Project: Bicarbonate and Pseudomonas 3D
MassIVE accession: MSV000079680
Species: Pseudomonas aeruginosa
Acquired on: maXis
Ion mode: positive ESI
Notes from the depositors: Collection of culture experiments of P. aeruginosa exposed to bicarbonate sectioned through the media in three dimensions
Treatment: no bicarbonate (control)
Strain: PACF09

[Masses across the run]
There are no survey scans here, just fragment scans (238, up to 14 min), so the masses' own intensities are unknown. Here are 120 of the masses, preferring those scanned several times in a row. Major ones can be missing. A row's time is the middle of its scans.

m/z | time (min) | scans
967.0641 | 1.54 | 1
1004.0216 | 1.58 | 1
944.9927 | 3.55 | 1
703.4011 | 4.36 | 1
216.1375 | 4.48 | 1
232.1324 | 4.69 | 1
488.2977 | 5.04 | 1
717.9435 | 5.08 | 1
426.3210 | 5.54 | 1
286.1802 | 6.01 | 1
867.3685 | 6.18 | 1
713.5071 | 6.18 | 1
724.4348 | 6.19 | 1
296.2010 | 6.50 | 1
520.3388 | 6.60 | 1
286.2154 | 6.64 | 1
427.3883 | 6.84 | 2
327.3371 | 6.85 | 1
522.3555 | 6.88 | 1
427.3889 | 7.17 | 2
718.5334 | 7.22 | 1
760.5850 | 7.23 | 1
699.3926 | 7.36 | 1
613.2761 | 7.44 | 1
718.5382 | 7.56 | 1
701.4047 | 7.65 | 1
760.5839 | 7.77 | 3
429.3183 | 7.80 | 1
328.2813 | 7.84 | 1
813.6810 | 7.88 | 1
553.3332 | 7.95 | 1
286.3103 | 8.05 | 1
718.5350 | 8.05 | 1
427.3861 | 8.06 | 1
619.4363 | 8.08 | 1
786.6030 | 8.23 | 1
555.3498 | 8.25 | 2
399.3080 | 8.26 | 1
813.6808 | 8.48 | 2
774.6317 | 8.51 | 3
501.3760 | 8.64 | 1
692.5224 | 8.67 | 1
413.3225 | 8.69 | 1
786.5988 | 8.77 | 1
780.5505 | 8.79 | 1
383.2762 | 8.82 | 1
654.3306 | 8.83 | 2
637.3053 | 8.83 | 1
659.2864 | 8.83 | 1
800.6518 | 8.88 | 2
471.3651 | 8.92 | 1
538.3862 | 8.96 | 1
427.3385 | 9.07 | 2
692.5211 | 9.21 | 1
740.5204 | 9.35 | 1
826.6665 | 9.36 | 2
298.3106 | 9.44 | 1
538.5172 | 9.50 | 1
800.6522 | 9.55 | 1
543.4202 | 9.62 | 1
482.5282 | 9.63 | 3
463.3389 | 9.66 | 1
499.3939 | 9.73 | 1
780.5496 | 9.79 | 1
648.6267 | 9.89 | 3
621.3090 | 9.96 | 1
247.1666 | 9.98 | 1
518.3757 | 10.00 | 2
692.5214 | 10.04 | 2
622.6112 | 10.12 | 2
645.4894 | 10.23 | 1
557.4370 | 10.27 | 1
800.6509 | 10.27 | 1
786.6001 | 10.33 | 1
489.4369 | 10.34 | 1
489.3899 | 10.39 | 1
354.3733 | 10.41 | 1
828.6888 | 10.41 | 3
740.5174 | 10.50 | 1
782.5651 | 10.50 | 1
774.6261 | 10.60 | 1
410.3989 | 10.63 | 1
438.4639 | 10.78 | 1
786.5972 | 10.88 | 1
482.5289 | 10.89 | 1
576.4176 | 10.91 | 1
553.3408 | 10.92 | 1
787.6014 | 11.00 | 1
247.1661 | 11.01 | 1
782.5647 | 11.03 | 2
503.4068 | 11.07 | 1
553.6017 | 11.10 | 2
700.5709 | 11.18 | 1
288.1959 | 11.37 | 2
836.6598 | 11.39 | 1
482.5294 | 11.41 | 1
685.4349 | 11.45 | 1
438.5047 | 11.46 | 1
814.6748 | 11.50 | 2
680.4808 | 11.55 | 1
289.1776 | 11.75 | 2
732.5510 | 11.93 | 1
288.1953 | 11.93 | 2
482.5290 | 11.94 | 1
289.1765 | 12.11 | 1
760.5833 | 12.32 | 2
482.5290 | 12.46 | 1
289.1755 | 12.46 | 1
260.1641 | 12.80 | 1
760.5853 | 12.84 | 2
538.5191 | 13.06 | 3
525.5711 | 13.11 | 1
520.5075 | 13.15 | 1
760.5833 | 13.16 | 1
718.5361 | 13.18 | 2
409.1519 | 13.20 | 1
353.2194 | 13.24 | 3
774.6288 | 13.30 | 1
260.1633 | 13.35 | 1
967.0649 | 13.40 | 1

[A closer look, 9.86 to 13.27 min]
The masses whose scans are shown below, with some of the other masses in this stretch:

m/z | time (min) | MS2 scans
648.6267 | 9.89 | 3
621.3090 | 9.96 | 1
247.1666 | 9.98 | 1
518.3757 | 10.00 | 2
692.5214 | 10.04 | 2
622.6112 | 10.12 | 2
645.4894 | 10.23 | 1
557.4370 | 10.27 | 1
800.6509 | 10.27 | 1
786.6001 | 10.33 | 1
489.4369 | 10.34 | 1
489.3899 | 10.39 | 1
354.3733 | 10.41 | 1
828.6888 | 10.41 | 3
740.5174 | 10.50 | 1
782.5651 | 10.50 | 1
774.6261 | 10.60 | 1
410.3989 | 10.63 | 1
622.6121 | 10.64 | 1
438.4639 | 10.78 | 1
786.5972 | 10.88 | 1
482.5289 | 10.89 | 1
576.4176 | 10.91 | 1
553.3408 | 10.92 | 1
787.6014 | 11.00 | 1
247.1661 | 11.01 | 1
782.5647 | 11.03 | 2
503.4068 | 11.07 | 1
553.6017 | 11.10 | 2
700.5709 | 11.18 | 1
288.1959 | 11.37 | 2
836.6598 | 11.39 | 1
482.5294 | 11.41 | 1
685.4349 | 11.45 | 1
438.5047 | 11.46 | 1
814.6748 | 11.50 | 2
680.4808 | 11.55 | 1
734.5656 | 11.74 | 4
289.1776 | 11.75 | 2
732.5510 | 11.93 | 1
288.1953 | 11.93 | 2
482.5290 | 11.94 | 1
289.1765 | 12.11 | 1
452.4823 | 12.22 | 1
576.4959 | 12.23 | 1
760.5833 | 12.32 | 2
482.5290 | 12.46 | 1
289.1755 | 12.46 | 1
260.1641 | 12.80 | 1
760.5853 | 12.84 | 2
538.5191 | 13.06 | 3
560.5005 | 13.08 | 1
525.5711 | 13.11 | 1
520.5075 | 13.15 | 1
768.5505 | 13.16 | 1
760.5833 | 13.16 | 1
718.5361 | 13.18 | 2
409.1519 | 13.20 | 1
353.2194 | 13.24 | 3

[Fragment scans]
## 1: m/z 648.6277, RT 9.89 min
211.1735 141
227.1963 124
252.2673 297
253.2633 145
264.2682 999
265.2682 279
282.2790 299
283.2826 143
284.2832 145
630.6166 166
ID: The fragments point to ceramide: Cer 18:1;O2/24:1, C42H81NO3, [M+H]+.
Peak assignments: 252.2673 C17H34N+; 264.2682 C18H34N+; 282.2790 C18H36NO+; 630.6166 C42H80NO2+ (loss of H2O)

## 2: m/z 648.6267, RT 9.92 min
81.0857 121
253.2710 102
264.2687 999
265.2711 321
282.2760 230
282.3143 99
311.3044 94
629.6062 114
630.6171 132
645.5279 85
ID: Level 3: Cer 18:1;O2/24:1 | C42H81NO3 | [M+H]+.
Peak assignments: 264.2687 C18H34N+; 282.3143 C19H40N+; 629.6062 C42H79NO2+•; 630.6171 C42H80NO2+ (loss of H2O)

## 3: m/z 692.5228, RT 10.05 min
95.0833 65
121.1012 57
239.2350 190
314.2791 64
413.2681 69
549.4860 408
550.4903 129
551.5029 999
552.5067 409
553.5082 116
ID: [M+H]+ of PE 32:0, C37H74NO8P (rule-based lipid annotation).
Peak assignments: 121.1012 C9H13+; 239.2350 C16H31O+; 413.2681 C19H42O7P+; 549.4860 C35H65O4+; 551.5029 C35H67O4+

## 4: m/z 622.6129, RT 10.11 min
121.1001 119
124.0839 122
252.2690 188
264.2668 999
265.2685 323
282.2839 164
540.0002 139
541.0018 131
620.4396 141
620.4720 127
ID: Likely formula C40H79NO3 ([M+H]+, ion C40H80NO3+).

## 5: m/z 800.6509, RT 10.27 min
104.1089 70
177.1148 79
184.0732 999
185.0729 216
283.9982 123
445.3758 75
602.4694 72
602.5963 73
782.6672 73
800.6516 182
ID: Probably PC O-38:2, C46H90NO7P, as [M+H]+.

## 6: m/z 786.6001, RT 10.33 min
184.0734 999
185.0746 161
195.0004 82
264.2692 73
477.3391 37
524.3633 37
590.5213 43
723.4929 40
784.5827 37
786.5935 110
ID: The ion is C44H85NO8P+. Likely class: Glycerophospholipids.
Peak assignments: 264.2692 C18H34N+; 786.5935 precursor

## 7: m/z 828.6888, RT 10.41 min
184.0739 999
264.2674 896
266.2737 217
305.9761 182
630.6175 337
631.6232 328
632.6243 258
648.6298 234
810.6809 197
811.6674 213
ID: Lipid: PC O-40:2 (C48H94NO7P, [M+H]+).
Peak assignments: 264.2674 C18H34N+; 630.6175 C42H80NO2+; 648.6298 C42H82NO3+

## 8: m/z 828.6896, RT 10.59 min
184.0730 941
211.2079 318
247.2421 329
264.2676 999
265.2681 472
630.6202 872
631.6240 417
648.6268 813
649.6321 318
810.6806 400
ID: Precursor loses H2O to 810.6806, C6H12O6 to 648.6268. No confident formula. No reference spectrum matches.

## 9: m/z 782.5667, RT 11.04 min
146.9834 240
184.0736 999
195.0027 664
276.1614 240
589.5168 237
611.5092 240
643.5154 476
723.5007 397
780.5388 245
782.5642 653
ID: Tentatively the lipid PC 36:4 (C44H80NO8P, [M+H]+).
Peak assignments: 146.9834 C4H4O4P+; 589.5168 C38H69O4+; 782.5642 precursor

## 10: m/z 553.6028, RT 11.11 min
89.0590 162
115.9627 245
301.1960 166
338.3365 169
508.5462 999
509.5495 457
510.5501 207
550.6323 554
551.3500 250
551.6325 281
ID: Precursor loses C2H7N to 508.5462. Fragments with one fitting formula: 89.0590 C4H9O2+. Commonly read as 89.0590 (polyethylene glycol unit), though other structures fit. No confident formula. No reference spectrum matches.

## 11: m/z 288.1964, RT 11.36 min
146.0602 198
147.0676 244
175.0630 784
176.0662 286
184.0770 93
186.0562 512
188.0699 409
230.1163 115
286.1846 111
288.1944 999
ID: The ion is C18H26NO2+. Likely class: Quinolines and derivatives.
Peak assignments: 146.0602 C9H8NO+; 147.0676 C9H9NO+•; 175.0630 C10H9NO2+•; 188.0699 C11H10NO2+; 230.1163 C14H16NO2+ (loss of C4H10); 288.1944 precursor

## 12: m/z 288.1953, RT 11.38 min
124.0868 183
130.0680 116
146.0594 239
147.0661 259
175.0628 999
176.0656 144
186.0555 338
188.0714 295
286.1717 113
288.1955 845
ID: The ion is C18H26NO2+. Likely class: Quinolines and derivatives.
Peak assignments: 146.0594 C9H8NO+; 175.0628 C10H9NO2+•; 188.0714 C11H10NO2+; 288.1955 precursor

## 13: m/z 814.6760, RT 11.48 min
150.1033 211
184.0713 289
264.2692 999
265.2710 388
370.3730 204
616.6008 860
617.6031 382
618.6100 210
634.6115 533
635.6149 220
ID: Likely formula C47H91NO9 ([M+H]+, ion C47H92NO9+). Likely class: Sphingolipids.
Peak assignments: 150.1033 C10H14O+•; 264.2692 C18H34N+; 616.6008 C41H78NO2+; 618.6100 C45H78+•; 634.6115 C41H80NO3+

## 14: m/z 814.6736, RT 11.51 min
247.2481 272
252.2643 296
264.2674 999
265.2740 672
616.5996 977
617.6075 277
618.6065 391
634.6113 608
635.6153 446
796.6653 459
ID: Probably HexCer 41:1;O3, C47H91NO9, as [M+H]+.
Peak assignments: 264.2674 C18H34N+; 616.5996 C41H78NO2+; 618.6065 C45H78+•; 634.6113 C41H80NO3+; 635.6153 C45H79O+; 796.6653 C47H90NO8+ (loss of H2O)

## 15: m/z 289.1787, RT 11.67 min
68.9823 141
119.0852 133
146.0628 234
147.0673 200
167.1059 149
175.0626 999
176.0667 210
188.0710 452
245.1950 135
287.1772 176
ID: Fragments with one fitting formula: 119.0852 C9H11+. No confident formula. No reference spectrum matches.

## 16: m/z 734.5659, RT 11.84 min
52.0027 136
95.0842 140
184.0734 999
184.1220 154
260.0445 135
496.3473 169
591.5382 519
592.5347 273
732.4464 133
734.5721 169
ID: Level 3: PC 32:0 | C40H80NO8P | [M+H]+.
Peak assignments: 95.0842 C7H11+; 591.5382 C38H71O4+; 734.5721 precursor

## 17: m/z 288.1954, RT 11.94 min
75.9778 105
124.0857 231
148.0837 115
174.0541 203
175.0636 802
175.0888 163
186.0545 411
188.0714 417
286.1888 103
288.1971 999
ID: The ion is C18H26NO2+.

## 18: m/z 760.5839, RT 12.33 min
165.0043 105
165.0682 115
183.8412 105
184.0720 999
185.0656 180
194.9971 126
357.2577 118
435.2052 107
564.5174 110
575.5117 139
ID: [M+H]+ of PC 34:1, C42H82NO8P.
Peak assignments: 165.0682 C6H14O3P+; 357.2577 C27H33+; 564.5174 C39H66NO+

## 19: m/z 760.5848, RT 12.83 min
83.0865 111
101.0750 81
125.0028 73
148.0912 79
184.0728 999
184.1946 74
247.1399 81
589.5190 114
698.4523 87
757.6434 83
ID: Level 3: PC 34:1 | C42H82NO8P | [M+H]+.
Peak assignments: 83.0865 C6H11+; 589.5190 C38H69O4+

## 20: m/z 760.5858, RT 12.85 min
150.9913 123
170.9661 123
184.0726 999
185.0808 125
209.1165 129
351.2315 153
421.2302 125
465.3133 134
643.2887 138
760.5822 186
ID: PC 34:1, C42H82NO8P, [M+H]+; phosphatidylcholine by its class-specific fragments.
Peak assignments: 185.0808 C9H13O4+; 209.1165 C12H17O3+; 760.5822 precursor

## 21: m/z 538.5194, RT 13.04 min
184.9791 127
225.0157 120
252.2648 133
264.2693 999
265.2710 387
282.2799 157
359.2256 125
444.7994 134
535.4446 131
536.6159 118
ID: ceramide; Cer 18:1;O2/16:0; C34H67NO3; [M+H]+.
Peak assignments: 264.2693 C18H34N+; 282.2799 C18H36NO+

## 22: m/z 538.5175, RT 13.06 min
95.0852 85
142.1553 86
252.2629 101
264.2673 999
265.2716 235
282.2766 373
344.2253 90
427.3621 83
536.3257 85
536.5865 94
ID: [M+H]+ of Cer 18:1;O2/16:0, C34H67NO3 (rule-based lipid annotation).
Peak assignments: 95.0852 C7H11+; 264.2673 C18H34N+; 282.2766 C18H36NO+

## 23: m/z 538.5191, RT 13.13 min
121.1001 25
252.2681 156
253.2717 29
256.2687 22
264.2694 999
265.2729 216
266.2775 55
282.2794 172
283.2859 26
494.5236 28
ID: ceramide; Cer 18:1;O2/16:0; C34H67NO3; [M+H]+.
Peak assignments: 252.2681 C17H34N+; 264.2694 C18H34N+; 282.2794 C18H36NO+

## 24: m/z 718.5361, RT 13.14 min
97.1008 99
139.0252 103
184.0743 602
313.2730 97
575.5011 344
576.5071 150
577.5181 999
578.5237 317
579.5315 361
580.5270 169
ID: The ion is C39H77NO8P+. Likely class: Glycerophospholipids.
Peak assignments: 97.1008 C7H13+; 139.0252 C6H5NO3+•; 313.2730 C19H37O3+; 575.5011 C37H67O4+; 577.5181 C37H69O4+; 579.5315 C37H71O4+; 580.5270 C36H70NO4+

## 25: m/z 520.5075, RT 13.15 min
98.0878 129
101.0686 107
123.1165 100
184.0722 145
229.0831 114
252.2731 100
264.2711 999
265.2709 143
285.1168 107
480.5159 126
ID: ceramide; Cer 18:1;O2/16:0; C34H67NO3; [M+H-H2O]+.
Peak assignments: 123.1165 C9H15+

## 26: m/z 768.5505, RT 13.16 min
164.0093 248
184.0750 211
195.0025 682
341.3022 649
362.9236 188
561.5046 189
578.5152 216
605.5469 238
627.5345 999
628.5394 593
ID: Best ion formula, uncertain: C43H79NO8P+. Likely class: Glycerophospholipids.
Peak assignments: 164.0093 C4H7NO4P+; 341.3022 C21H41O3+; 578.5152 C36H68NO4+; 605.5469 C39H73O4+; 627.5345 C41H71O4+; 628.5394 C37H75NO4P+

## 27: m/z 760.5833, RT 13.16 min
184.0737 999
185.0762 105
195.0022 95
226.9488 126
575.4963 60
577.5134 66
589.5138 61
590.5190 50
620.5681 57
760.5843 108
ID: [M+H]+ of PC 34:1, C42H82NO8P (rule-based lipid annotation).
Peak assignments: 589.5138 C38H69O4+; 760.5843 precursor

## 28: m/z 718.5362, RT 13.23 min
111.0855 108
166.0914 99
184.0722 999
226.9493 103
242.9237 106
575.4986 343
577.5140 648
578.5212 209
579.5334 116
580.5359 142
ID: The ion is C39H77NO8P+. Likely class: Glycerophospholipids.
Peak assignments: 579.5334 C37H71O4+

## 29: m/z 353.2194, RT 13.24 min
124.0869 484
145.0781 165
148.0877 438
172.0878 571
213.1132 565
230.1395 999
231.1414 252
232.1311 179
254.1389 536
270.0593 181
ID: Candidate ion formulas, none certain: C17H29N4O4+, score 0.10. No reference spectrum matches.

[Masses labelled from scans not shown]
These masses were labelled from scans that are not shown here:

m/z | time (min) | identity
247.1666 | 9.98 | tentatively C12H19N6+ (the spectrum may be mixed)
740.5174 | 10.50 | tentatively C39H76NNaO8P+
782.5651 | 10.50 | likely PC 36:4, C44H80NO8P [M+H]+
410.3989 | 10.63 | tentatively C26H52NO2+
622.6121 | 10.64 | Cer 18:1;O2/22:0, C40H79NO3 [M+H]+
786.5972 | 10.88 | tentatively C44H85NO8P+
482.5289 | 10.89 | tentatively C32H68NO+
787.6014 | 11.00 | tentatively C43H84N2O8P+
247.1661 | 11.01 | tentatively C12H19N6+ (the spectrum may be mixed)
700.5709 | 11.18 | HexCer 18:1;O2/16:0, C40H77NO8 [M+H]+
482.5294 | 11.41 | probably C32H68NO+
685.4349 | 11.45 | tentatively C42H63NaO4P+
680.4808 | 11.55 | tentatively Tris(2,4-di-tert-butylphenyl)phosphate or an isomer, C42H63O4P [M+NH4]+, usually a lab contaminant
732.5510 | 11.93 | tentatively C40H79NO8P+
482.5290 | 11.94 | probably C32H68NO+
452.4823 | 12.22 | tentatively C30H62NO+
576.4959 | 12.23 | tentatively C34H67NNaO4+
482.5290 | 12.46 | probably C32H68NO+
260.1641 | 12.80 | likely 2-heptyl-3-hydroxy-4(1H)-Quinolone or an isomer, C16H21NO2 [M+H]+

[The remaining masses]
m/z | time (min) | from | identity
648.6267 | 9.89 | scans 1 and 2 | Cer 18:1;O2/24:1, C42H81NO3 [M+H]+
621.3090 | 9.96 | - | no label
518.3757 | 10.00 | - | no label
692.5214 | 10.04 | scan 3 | PE 32:0, C37H74NO8P [M+H]+
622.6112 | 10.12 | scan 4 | probably C40H79NO3 [M+H]+
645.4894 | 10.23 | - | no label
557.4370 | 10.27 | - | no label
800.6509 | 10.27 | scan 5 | likely PC O-38:2, C46H90NO7P [M+H]+
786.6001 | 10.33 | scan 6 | C44H85NO8P+
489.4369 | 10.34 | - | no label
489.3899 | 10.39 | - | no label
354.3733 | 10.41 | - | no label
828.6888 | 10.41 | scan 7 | PC O-40:2, C48H94NO7P [M+H]+
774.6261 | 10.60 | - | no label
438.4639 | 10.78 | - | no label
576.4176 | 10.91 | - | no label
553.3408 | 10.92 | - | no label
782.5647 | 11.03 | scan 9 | tentatively PC 36:4, C44H80NO8P [M+H]+
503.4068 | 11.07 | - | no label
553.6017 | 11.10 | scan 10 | no label
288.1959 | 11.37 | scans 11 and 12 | C18H26NO2+
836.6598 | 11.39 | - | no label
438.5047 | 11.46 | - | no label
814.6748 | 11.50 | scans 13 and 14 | likely HexCer 41:1;O3, C47H91NO9 [M+H]+
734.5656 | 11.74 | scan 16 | PC 32:0, C40H80NO8P [M+H]+
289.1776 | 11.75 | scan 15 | no label
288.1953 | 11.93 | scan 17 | probably C18H26NO2+
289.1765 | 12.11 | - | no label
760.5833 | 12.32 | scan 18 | PC 34:1, C42H82NO8P [M+H]+
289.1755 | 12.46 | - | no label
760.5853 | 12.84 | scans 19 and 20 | PC 34:1, C42H82NO8P [M+H]+
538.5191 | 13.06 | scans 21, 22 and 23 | Cer 18:1;O2/16:0, C34H67NO3 [M+H]+
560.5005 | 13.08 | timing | probably [M+Na]+ of the molecule that gives 538.5191 (Cer 18:1;O2/16:0)
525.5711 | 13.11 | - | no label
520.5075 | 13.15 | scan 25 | Cer 18:1;O2/16:0, C34H67NO3 [M+H-H2O]+
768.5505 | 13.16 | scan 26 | tentatively C43H79NO8P+
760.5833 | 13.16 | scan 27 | PC 34:1, C42H82NO8P [M+H]+
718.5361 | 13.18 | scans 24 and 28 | C39H77NO8P+
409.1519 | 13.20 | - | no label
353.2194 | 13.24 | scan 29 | no label

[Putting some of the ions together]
- At 13.06 min, 2 masses probably come from one molecule, Cer 18:1;O2/16:0 (C34H67NO3): 538.5191 [M+H]+ and 560.5005 [M+Na]+.